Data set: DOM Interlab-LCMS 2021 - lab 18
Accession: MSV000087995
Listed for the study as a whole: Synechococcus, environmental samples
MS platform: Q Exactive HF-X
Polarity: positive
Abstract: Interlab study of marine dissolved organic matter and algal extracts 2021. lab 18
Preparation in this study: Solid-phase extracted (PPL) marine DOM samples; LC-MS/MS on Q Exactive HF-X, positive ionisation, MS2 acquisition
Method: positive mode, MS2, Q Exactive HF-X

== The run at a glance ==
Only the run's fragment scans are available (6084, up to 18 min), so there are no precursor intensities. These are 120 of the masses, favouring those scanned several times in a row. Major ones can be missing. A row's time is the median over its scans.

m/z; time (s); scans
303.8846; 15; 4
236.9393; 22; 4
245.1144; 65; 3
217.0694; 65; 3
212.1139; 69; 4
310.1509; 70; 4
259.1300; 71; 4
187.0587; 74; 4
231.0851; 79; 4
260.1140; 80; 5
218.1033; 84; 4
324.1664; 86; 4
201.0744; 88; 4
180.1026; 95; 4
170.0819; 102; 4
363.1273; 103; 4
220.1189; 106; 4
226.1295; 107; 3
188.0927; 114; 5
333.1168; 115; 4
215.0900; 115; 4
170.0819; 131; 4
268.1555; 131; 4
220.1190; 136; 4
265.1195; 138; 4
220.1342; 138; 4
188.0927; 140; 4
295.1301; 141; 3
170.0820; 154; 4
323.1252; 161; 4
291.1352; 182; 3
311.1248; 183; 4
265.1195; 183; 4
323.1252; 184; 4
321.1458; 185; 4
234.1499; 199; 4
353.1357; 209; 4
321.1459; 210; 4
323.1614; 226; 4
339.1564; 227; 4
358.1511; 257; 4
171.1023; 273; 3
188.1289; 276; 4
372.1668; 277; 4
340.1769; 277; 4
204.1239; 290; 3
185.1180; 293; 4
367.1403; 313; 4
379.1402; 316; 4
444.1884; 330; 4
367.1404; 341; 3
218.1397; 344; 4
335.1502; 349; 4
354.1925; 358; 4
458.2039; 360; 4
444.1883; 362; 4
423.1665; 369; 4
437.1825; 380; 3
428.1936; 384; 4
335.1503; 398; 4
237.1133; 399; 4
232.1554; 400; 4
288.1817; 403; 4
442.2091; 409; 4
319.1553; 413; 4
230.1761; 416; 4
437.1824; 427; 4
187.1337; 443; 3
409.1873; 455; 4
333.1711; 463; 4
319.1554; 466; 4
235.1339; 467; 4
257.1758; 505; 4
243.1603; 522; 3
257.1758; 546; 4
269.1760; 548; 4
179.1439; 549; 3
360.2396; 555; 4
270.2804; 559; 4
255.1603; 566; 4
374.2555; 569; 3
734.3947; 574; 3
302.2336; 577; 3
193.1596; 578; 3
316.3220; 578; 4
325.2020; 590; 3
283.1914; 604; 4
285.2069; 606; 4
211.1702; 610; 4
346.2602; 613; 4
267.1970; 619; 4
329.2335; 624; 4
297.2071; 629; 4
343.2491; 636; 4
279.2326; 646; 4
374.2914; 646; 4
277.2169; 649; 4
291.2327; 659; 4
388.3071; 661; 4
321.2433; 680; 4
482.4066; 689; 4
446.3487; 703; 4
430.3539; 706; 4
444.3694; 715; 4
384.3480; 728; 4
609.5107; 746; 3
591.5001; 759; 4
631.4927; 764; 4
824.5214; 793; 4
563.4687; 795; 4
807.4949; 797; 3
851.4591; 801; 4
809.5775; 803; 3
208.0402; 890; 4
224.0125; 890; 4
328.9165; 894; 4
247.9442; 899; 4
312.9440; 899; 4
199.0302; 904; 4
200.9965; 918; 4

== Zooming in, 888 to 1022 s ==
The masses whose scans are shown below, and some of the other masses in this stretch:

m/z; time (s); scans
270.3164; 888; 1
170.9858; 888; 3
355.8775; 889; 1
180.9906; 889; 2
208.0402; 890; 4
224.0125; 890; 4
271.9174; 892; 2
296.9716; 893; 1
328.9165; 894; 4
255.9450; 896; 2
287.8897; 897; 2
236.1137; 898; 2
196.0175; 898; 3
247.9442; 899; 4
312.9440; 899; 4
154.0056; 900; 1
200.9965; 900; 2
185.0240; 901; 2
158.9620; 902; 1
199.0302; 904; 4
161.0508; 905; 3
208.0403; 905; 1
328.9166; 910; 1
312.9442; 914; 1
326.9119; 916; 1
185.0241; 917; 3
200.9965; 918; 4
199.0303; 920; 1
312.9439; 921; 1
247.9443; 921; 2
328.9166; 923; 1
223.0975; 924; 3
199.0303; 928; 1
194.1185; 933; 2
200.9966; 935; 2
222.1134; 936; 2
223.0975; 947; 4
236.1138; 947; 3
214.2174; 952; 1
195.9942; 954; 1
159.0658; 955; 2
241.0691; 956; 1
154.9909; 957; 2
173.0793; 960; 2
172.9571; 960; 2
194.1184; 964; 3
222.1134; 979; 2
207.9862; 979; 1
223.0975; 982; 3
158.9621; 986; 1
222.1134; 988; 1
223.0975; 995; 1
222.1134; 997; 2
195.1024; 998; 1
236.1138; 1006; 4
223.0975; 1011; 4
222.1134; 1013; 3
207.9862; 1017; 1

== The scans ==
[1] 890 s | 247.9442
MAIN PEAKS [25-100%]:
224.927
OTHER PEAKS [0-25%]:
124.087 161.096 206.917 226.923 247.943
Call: Reads as inorganic or metal-containing ion. Confidence 0.80.

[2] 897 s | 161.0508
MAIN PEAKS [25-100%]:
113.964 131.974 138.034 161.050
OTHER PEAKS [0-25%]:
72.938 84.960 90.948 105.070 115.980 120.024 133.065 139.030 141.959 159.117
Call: Unknown.

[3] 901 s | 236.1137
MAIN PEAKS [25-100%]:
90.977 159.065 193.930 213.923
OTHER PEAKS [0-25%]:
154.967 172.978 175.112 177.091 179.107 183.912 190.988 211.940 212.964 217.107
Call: [M+NH4]+ of C9H14O6; a weak lead is triacetin, CC(=O)OCC(COC(C)=O)OC(C)=O or something close to it.

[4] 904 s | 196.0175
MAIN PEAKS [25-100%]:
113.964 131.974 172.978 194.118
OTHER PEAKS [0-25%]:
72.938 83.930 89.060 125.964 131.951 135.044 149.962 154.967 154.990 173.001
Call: Reads as inorganic or metal-containing ion. Confidence 0.80.

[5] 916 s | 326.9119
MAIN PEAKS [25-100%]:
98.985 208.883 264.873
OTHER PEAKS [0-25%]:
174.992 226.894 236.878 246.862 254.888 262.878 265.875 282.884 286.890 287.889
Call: Reads as inorganic or metal-containing ion. Confidence 0.65.

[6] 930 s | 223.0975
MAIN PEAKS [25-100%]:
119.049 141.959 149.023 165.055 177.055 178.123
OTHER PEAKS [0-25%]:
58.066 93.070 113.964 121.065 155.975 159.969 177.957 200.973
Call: Ion C12H15O4+, likely [M+H]+ of C12H14O4; structure open. Confidence 0.96.
Fragment ions: 93.070 = C7H9+ loss of C5H6O4; 119.049 = C8H7O+ loss of C4H8O3; 121.065 = C8H9O+ loss of C4H6O3; 149.023 = C8H5O3+ loss of C4H10O; 165.055 = C9H9O3+ loss of C3H6O; 177.055 = C10H9O3+ loss of C2H6O

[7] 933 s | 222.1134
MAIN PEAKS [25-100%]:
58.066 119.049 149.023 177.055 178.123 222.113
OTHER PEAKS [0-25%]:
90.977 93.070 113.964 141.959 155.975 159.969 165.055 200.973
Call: Ion formula C12H16NO3+; adduct and structure open. Confidence 1.00.
Fragment ions: 58.066 = C3H8N+ loss of C9H8O3; 93.070 = C7H9+ loss of C5H7NO3; 119.049 = C8H7O+ loss of C4H9NO2; 149.023 = C8H5O3+ loss of C4H11N; 165.055 = C9H9O3+ loss of C3H7N; 177.055 = C10H9O3+ loss of C2H7N; 178.123 = C11H16NO+ loss of CO2; 222.113 = C12H16NO3+ precursor
Candidates for C12H16NO3 [M]+, with the chance of each: C[N+](C)(C)CC(=O)c1ccc(C(=O)O)cc1 (in silico) 0.10; [2-(1,3-benzodioxol-5-yl)-2-oxoethyl]-trimethylazanium, C[N+](C)(C)CC(=O)c1ccc2c(c1)OCO2 0.03; other 0.87

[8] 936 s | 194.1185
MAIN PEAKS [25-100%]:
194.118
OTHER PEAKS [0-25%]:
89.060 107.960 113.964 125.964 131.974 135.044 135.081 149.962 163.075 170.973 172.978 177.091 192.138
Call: Ion formula C11H16NO2+; adduct and structure open. Confidence 0.99.
Fragment ions: 135.044 = C8H7O2+ loss of C3H9N; 135.081 = C9H11O+ loss of C2H5NO; 163.075 = C10H11O2+ loss of CH5N; 177.091 = C11H13O2+ loss of NH3; 194.118 = C11H16NO2+ precursor
Candidates for C11H15NO2 [M+H]+, with the chance of each: 3,4-Methylenedioxy-N-methylamphetamine (MDMA), CNC(C)Cc1ccc2c(c1)OCO2 0.08; 1,3-Benzodioxolylbutanamine, CCC(N)Cc1ccc2c(c1)OCO2 0.07; other 0.85

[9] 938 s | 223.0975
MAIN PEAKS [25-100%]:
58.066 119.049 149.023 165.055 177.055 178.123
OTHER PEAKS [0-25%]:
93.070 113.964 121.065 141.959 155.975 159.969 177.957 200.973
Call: Ion C12H15O4+, likely [M+H]+ of C12H14O4; structure open. Confidence 0.96.
Fragment ions: 93.070 = C7H9+ loss of C5H6O4; 119.049 = C8H7O+ loss of C4H8O3; 121.065 = C8H9O+ loss of C4H6O3; 149.023 = C8H5O3+ loss of C4H10O; 165.055 = C9H9O3+ loss of C3H6O; 177.055 = C10H9O3+ loss of C2H6O

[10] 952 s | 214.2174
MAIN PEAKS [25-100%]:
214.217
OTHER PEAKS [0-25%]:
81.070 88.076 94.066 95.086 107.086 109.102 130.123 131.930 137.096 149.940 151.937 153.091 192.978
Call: Ion C13H28NO+, likely [M+H]+ of C13H27NO; structure open.

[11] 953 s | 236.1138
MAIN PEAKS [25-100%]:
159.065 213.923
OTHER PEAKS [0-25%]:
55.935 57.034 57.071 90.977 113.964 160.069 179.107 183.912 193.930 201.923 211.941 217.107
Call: [M+NH4]+ of C9H14O6; a weak lead is triacetin, CC(=O)OCC(COC(C)=O)OC(C)=O or something close to it. Confidence 0.65.
Fragment ions: 57.034 = C3H5O+ loss of C6H13NO5; 57.071 = C4H9+ loss of C5H9NO6; 159.065 = C7H11O4+ loss of C2H7NO2
Candidates for C9H14O6 [M+NH4]+, with the chance of each: triacetin, CC(=O)OCC(COC(C)=O)OC(C)=O 0.43; other 0.57

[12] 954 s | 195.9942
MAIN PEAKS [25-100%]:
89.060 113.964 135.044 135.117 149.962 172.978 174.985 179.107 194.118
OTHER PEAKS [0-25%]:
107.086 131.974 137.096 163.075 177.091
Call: Not annotated.

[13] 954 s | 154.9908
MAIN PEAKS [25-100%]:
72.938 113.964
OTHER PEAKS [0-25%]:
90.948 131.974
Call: Reads as inorganic or metal-containing ion. Confidence 0.80.

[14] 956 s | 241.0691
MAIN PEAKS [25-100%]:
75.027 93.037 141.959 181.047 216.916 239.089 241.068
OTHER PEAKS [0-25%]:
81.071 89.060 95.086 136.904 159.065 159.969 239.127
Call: [M+Na]+ of C9H14O6; a weak lead is triacetin, CC(=O)OCC(COC(C)=O)OC(C)=O or something close to it.

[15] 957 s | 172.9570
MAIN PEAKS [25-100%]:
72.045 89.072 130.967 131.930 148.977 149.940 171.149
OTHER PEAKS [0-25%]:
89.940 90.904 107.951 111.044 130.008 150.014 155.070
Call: Reads as inorganic or metal-containing ion. Confidence 0.80.

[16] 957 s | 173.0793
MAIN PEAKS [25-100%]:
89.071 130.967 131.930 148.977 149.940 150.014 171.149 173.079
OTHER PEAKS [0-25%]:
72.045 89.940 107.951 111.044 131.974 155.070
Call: Ion formula probably C6H14NaO4+. The call may need more than this one scan. Some main peaks are unassigned, so the spectrum may be mixed.

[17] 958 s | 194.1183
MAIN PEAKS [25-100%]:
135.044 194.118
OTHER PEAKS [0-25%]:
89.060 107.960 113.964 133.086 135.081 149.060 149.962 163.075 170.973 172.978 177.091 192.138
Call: Ion C11H16NO2+, likely [M+H]+ of C11H15NO2; structure open. Confidence 0.71.
Fragment ions: 135.044 = C8H7O2+ loss of C3H9N; 135.081 = C9H11O+ loss of C2H5NO; 149.060 = C9H9O2+ loss of C2H7N; 163.075 = C10H11O2+ loss of CH5N; 177.091 = C11H13O2+ loss of NH3; 194.118 = C11H16NO2+ precursor

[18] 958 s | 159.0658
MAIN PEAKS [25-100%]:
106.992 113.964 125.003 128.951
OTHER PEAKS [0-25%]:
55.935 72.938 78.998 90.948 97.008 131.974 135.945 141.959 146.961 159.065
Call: Ion formula C7H11O4+; adduct and structure open. May be an in-source fragment. Some main peaks are unassigned, so the spectrum may be mixed.

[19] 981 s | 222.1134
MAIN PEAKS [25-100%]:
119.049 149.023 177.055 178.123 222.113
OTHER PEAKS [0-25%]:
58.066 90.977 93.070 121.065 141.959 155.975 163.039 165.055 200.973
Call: Ion formula C12H16NO3+; adduct and structure open. Confidence 1.00.
Fragment ions: 58.066 = C3H8N+ loss of C9H8O3; 93.070 = C7H9+ loss of C5H7NO3; 119.049 = C8H7O+ loss of C4H9NO2; 121.065 = C8H9O+ loss of C4H7NO2; 149.023 = C8H5O3+ loss of C4H11N; 163.039 = C9H7O3+ loss of C3H9N; 165.055 = C9H9O3+ loss of C3H7N; 177.055 = C10H9O3+ loss of C2H7N; 178.123 = C11H16NO+ loss of CO2; 222.113 = C12H16NO3+ precursor
Candidates for C12H16NO3 [M]+, with the chance of each: C[N+](C)(C)CC(=O)c1ccc(C(=O)O)cc1 (in silico) 0.10; [2-(1,3-benzodioxol-5-yl)-2-oxoethyl]-trimethylazanium, C[N+](C)(C)CC(=O)c1ccc2c(c1)OCO2 0.03; other 0.87

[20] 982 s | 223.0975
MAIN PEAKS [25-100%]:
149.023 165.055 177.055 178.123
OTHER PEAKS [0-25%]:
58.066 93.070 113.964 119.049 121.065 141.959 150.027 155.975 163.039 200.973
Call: Ion C12H15O4+, likely [M+H]+ of C12H14O4; structure open. Confidence 0.96.
Fragment ions: 93.070 = C7H9+ loss of C5H6O4; 119.049 = C8H7O+ loss of C4H8O3; 121.065 = C8H9O+ loss of C4H6O3; 149.023 = C8H5O3+ loss of C4H10O; 163.039 = C9H7O3+ loss of C3H8O; 165.055 = C9H9O3+ loss of C3H6O; 177.055 = C10H9O3+ loss of C2H6O

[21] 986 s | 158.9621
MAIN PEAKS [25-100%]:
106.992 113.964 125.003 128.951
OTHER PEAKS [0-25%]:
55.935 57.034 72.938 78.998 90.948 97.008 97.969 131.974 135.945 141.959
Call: Reads as salt cluster ion. Confidence 0.80.

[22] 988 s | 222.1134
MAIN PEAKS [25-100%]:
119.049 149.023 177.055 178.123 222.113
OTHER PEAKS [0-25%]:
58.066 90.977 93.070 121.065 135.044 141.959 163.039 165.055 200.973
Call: Ion formula C12H16NO3+; adduct and structure open. Confidence 1.00.
Fragment ions: 58.066 = C3H8N+ loss of C9H8O3; 93.070 = C7H9+ loss of C5H7NO3; 119.049 = C8H7O+ loss of C4H9NO2; 121.065 = C8H9O+ loss of C4H7NO2; 135.044 = C8H7O2+ loss of C4H9NO; 149.023 = C8H5O3+ loss of C4H11N; 163.039 = C9H7O3+ loss of C3H9N; 165.055 = C9H9O3+ loss of C3H7N; 177.055 = C10H9O3+ loss of C2H7N; 178.123 = C11H16NO+ loss of CO2; 222.113 = C12H16NO3+ precursor
Candidates for C12H16NO3 [M]+, with the chance of each: C[N+](C)(C)CC(=O)c1ccc(C(=O)O)cc1 (in silico) 0.10; [2-(1,3-benzodioxol-5-yl)-2-oxoethyl]-trimethylazanium, C[N+](C)(C)CC(=O)c1ccc2c(c1)OCO2 0.03; other 0.87

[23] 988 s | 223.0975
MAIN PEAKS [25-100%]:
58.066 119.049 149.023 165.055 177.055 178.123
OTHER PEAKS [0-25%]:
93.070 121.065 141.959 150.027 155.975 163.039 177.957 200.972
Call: Ion C12H15O4+, likely [M+H]+ of C12H14O4; structure open. Confidence 0.96.
Fragment ions: 93.070 = C7H9+ loss of C5H6O4; 119.049 = C8H7O+ loss of C4H8O3; 121.065 = C8H9O+ loss of C4H6O3; 149.023 = C8H5O3+ loss of C4H10O; 163.039 = C9H7O3+ loss of C3H8O; 165.055 = C9H9O3+ loss of C3H6O; 177.055 = C10H9O3+ loss of C2H6O

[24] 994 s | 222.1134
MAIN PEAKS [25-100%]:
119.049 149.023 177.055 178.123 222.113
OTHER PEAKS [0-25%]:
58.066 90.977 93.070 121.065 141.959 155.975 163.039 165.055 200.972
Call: Ion formula C12H16NO3+; adduct and structure open. Confidence 1.00.
Fragment ions: 58.066 = C3H8N+ loss of C9H8O3; 93.070 = C7H9+ loss of C5H7NO3; 119.049 = C8H7O+ loss of C4H9NO2; 121.065 = C8H9O+ loss of C4H7NO2; 149.023 = C8H5O3+ loss of C4H11N; 163.039 = C9H7O3+ loss of C3H9N; 165.055 = C9H9O3+ loss of C3H7N; 177.055 = C10H9O3+ loss of C2H7N; 178.123 = C11H16NO+ loss of CO2; 222.113 = C12H16NO3+ precursor
Candidates for C12H16NO3 [M]+, with the chance of each: C[N+](C)(C)CC(=O)c1ccc(C(=O)O)cc1 (in silico) 0.10; [2-(1,3-benzodioxol-5-yl)-2-oxoethyl]-trimethylazanium, C[N+](C)(C)CC(=O)c1ccc2c(c1)OCO2 0.03; other 0.87

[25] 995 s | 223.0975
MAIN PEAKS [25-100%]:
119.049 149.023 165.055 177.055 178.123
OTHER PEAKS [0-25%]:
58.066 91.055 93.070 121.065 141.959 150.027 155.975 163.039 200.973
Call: Ion C12H15O4+, likely [M+H]+ of C12H14O4; structure open. Confidence 0.96.
Fragment ions: 91.055 = C7H7+ loss of C5H8O4; 93.070 = C7H9+ loss of C5H6O4; 119.049 = C8H7O+ loss of C4H8O3; 121.065 = C8H9O+ loss of C4H6O3; 149.023 = C8H5O3+ loss of C4H10O; 163.039 = C9H7O3+ loss of C3H8O; 165.055 = C9H9O3+ loss of C3H6O; 177.055 = C10H9O3+ loss of C2H6O

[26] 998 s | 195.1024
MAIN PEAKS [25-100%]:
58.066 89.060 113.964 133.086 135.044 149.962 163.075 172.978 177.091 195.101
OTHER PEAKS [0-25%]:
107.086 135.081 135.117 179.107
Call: Ion formula C11H15O3+; adduct and structure open. Confidence 0.99.
Fragment ions: 107.086 = C8H11+ loss of C3H4O3; 135.044 = C8H7O2+ loss of C3H8O; 135.081 = C9H11O+ loss of C2H4O2; 163.075 = C10H11O2+ loss of CH4O; 177.091 = C11H13O2+ loss of H2O; 195.101 = C11H15O3+ precursor

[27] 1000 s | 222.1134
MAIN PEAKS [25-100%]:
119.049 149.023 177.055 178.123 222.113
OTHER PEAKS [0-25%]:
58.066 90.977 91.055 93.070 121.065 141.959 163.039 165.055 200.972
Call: Ion formula C12H16NO3+; adduct and structure open. Confidence 1.00.
Fragment ions: 58.066 = C3H8N+ loss of C9H8O3; 91.055 = C7H7+ loss of C5H9NO3; 93.070 = C7H9+ loss of C5H7NO3; 119.049 = C8H7O+ loss of C4H9NO2; 121.065 = C8H9O+ loss of C4H7NO2; 149.023 = C8H5O3+ loss of C4H11N; 163.039 = C9H7O3+ loss of C3H9N; 165.055 = C9H9O3+ loss of C3H7N; 177.055 = C10H9O3+ loss of C2H7N; 178.123 = C11H16NO+ loss of CO2; 222.113 = C12H16NO3+ precursor
Candidates for C12H16NO3 [M]+, with the chance of each: C[N+](C)(C)CC(=O)c1ccc(C(=O)O)cc1 (in silico) 0.10; [2-(1,3-benzodioxol-5-yl)-2-oxoethyl]-trimethylazanium, C[N+](C)(C)CC(=O)c1ccc2c(c1)OCO2 0.03; other 0.87

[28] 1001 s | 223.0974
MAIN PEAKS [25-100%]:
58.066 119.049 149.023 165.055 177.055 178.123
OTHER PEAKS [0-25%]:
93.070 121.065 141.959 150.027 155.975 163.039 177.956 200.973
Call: Ion C12H15O4+, likely [M+H]+ of C12H14O4; structure open. Confidence 0.96.
Fragment ions: 93.070 = C7H9+ loss of C5H6O4; 119.049 = C8H7O+ loss of C4H8O3; 121.065 = C8H9O+ loss of C4H6O3; 149.023 = C8H5O3+ loss of C4H10O; 163.039 = C9H7O3+ loss of C3H8O; 165.055 = C9H9O3+ loss of C3H6O; 177.055 = C10H9O3+ loss of C2H6O

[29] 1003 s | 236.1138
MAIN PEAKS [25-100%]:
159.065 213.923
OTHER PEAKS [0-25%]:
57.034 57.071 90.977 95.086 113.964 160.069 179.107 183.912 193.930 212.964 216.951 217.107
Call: [M+NH4]+ of C9H14O6; a weak lead is triacetin, CC(=O)OCC(COC(C)=O)OC(C)=O or something close to it. Confidence 0.65.
Fragment ions: 57.034 = C3H5O+ loss of C6H13NO5; 57.071 = C4H9+ loss of C5H9NO6; 95.086 = C7H11+ loss of C2H7NO6; 159.065 = C7H11O4+ loss of C2H7NO2
Candidates for C9H14O6 [M+NH4]+, with the chance of each: triacetin, CC(=O)OCC(COC(C)=O)OC(C)=O 0.43; other 0.57

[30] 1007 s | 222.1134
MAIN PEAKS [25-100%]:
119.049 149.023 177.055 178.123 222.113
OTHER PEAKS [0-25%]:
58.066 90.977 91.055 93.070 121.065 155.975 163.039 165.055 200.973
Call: Ion formula C12H16NO3+; adduct and structure open. Confidence 1.00.
Fragment ions: 58.066 = C3H8N+ loss of C9H8O3; 91.055 = C7H7+ loss of C5H9NO3; 93.070 = C7H9+ loss of C5H7NO3; 119.049 = C8H7O+ loss of C4H9NO2; 121.065 = C8H9O+ loss of C4H7NO2; 149.023 = C8H5O3+ loss of C4H11N; 163.039 = C9H7O3+ loss of C3H9N; 165.055 = C9H9O3+ loss of C3H7N; 177.055 = C10H9O3+ loss of C2H7N; 178.123 = C11H16NO+ loss of CO2; 222.113 = C12H16NO3+ precursor
Candidates for C12H16NO3 [M]+, with the chance of each: C[N+](C)(C)CC(=O)c1ccc(C(=O)O)cc1 (in silico) 0.10; [2-(1,3-benzodioxol-5-yl)-2-oxoethyl]-trimethylazanium, C[N+](C)(C)CC(=O)c1ccc2c(c1)OCO2 0.03; other 0.87

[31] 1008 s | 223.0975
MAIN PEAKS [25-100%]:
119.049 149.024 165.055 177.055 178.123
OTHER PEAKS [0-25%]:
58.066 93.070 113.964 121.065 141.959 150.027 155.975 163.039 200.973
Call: Ion C12H15O4+, likely [M+H]+ of C12H14O4; structure open. Confidence 0.96.
Fragment ions: 93.070 = C7H9+ loss of C5H6O4; 119.049 = C8H7O+ loss of C4H8O3; 121.065 = C8H9O+ loss of C4H6O3; 149.024 = C8H5O3+ loss of C4H10O; 163.039 = C9H7O3+ loss of C3H8O; 165.055 = C9H9O3+ loss of C3H6O; 177.055 = C10H9O3+ loss of C2H6O

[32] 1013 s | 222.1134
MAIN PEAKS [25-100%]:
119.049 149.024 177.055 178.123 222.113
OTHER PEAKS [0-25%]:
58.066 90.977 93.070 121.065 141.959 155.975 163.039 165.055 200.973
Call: Ion formula C12H16NO3+; adduct and structure open. Confidence 1.00.
Fragment ions: 58.066 = C3H8N+ loss of C9H8O3; 93.070 = C7H9+ loss of C5H7NO3; 119.049 = C8H7O+ loss of C4H9NO2; 121.065 = C8H9O+ loss of C4H7NO2; 149.024 = C8H5O3+ loss of C4H11N; 163.039 = C9H7O3+ loss of C3H9N; 165.055 = C9H9O3+ loss of C3H7N; 177.055 = C10H9O3+ loss of C2H7N; 178.123 = C11H16NO+ loss of CO2; 222.113 = C12H16NO3+ precursor
Candidates for C12H16NO3 [M]+, with the chance of each: C[N+](C)(C)CC(=O)c1ccc(C(=O)O)cc1 (in silico) 0.10; [2-(1,3-benzodioxol-5-yl)-2-oxoethyl]-trimethylazanium, C[N+](C)(C)CC(=O)c1ccc2c(c1)OCO2 0.03; other 0.87

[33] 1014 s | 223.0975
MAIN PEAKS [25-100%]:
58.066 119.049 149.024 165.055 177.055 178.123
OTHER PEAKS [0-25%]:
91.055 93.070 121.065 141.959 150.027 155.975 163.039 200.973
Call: Ion C12H15O4+, likely [M+H]+ of C12H14O4; structure open. Confidence 0.96.
Fragment ions: 91.055 = C7H7+ loss of C5H8O4; 93.070 = C7H9+ loss of C5H6O4; 119.049 = C8H7O+ loss of C4H8O3; 121.065 = C8H9O+ loss of C4H6O3; 149.024 = C8H5O3+ loss of C4H10O; 163.039 = C9H7O3+ loss of C3H8O; 165.055 = C9H9O3+ loss of C3H6O; 177.055 = C10H9O3+ loss of C2H6O

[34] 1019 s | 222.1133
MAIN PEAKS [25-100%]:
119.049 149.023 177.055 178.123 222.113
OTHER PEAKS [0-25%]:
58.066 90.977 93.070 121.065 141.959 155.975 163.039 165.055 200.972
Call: Ion formula C12H16NO3+; adduct and structure open. Confidence 1.00.
Fragment ions: 58.066 = C3H8N+ loss of C9H8O3; 93.070 = C7H9+ loss of C5H7NO3; 119.049 = C8H7O+ loss of C4H9NO2; 121.065 = C8H9O+ loss of C4H7NO2; 149.023 = C8H5O3+ loss of C4H11N; 163.039 = C9H7O3+ loss of C3H9N; 165.055 = C9H9O3+ loss of C3H7N; 177.055 = C10H9O3+ loss of C2H7N; 178.123 = C11H16NO+ loss of CO2; 222.113 = C12H16NO3+ precursor
Candidates for C12H16NO3 [M]+, with the chance of each: C[N+](C)(C)CC(=O)c1ccc(C(=O)O)cc1 (in silico) 0.10; [2-(1,3-benzodioxol-5-yl)-2-oxoethyl]-trimethylazanium, C[N+](C)(C)CC(=O)c1ccc2c(c1)OCO2 0.03; other 0.87

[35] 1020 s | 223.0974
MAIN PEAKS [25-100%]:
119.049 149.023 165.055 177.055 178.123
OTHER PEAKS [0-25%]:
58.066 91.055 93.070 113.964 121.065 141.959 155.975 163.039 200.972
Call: Ion C12H15O4+, likely [M+H]+ of C12H14O4; structure open. Confidence 0.96.
Fragment ions: 91.055 = C7H7+ loss of C5H8O4; 93.070 = C7H9+ loss of C5H6O4; 119.049 = C8H7O+ loss of C4H8O3; 121.065 = C8H9O+ loss of C4H6O3; 149.023 = C8H5O3+ loss of C4H10O; 163.039 = C9H7O3+ loss of C3H8O; 165.055 = C9H9O3+ loss of C3H6O; 177.055 = C10H9O3+ loss of C2H6O

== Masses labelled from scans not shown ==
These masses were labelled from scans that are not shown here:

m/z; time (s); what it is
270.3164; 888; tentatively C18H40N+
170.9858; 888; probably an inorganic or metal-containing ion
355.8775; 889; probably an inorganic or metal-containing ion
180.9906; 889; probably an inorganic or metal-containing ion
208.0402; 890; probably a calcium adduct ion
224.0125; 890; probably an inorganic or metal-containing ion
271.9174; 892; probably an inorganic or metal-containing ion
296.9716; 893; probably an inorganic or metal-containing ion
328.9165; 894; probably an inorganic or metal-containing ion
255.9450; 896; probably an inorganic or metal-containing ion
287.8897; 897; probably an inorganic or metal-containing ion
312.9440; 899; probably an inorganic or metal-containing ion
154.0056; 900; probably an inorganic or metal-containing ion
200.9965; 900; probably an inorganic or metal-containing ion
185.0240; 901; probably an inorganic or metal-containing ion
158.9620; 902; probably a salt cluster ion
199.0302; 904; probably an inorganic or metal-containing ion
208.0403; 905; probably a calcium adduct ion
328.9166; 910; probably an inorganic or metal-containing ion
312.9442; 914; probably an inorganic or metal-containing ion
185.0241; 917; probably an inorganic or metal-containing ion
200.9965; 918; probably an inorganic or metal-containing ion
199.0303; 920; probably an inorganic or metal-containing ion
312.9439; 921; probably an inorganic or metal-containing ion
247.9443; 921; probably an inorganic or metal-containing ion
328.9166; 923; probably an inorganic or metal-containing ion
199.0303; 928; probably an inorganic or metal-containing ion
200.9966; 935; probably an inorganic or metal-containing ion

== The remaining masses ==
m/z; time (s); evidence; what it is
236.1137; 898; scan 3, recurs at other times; tentatively triacetin or an isomer, C9H14O6 [M+NH4]+ (perhaps background, or a peak's tail)
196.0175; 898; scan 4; probably an inorganic or metal-containing ion
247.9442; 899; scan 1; probably an inorganic or metal-containing ion
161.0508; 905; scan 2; unlabelled
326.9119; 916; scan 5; probably an inorganic or metal-containing ion
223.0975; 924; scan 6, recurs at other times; probably C12H14O4 [M+H]+ (perhaps background, or a peak's tail)
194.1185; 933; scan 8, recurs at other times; C11H16NO2+ (perhaps background, or a peak's tail)
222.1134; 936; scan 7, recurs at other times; C12H16NO3+ (perhaps background, or a peak's tail)
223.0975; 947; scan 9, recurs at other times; probably C12H14O4 [M+H]+ (perhaps background, or a peak's tail)
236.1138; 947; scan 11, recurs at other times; tentatively triacetin or an isomer, C9H14O6 [M+NH4]+ (perhaps background, or a peak's tail)
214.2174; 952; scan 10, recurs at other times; probably C13H27NO [M+H]+ (perhaps background, or a peak's tail)
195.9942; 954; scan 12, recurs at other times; unlabelled (perhaps background, or a peak's tail)
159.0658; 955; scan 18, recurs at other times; probably C7H11O4+ (the spectrum may be mixed) (perhaps background, or a peak's tail)
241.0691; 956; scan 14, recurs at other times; tentatively triacetin or an isomer, C9H14O6 [M+Na]+ (perhaps background, or a peak's tail)
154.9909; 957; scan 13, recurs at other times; probably an inorganic or metal-containing ion (perhaps background, or a peak's tail)
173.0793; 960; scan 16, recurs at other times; tentatively C6H14NaO4+ (the spectrum may be mixed) (perhaps background, or a peak's tail)
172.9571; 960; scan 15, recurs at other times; probably an inorganic or metal-containing ion (perhaps background, or a peak's tail)
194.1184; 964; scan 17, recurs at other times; probably C11H15NO2 [M+H]+ (perhaps background, or a peak's tail)
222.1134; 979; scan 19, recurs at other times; C12H16NO3+ (perhaps background, or a peak's tail)
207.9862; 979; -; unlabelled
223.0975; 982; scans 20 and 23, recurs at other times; probably C12H14O4 [M+H]+ (perhaps background, or a peak's tail)
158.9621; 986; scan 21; probably a salt cluster ion
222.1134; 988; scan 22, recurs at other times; C12H16NO3+ (perhaps background, or a peak's tail)
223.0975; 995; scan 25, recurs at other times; probably C12H14O4 [M+H]+ (perhaps background, or a peak's tail)
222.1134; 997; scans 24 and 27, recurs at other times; C12H16NO3+ (perhaps background, or a peak's tail)
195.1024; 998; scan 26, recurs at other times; C11H15O3+ (perhaps background, or a peak's tail)
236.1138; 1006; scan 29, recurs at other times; tentatively triacetin or an isomer, C9H14O6 [M+NH4]+ (perhaps background, or a peak's tail)
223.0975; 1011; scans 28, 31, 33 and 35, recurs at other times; probably C12H14O4 [M+H]+ (perhaps background, or a peak's tail)
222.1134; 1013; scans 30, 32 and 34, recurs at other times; C12H16NO3+ (perhaps background, or a peak's tail)
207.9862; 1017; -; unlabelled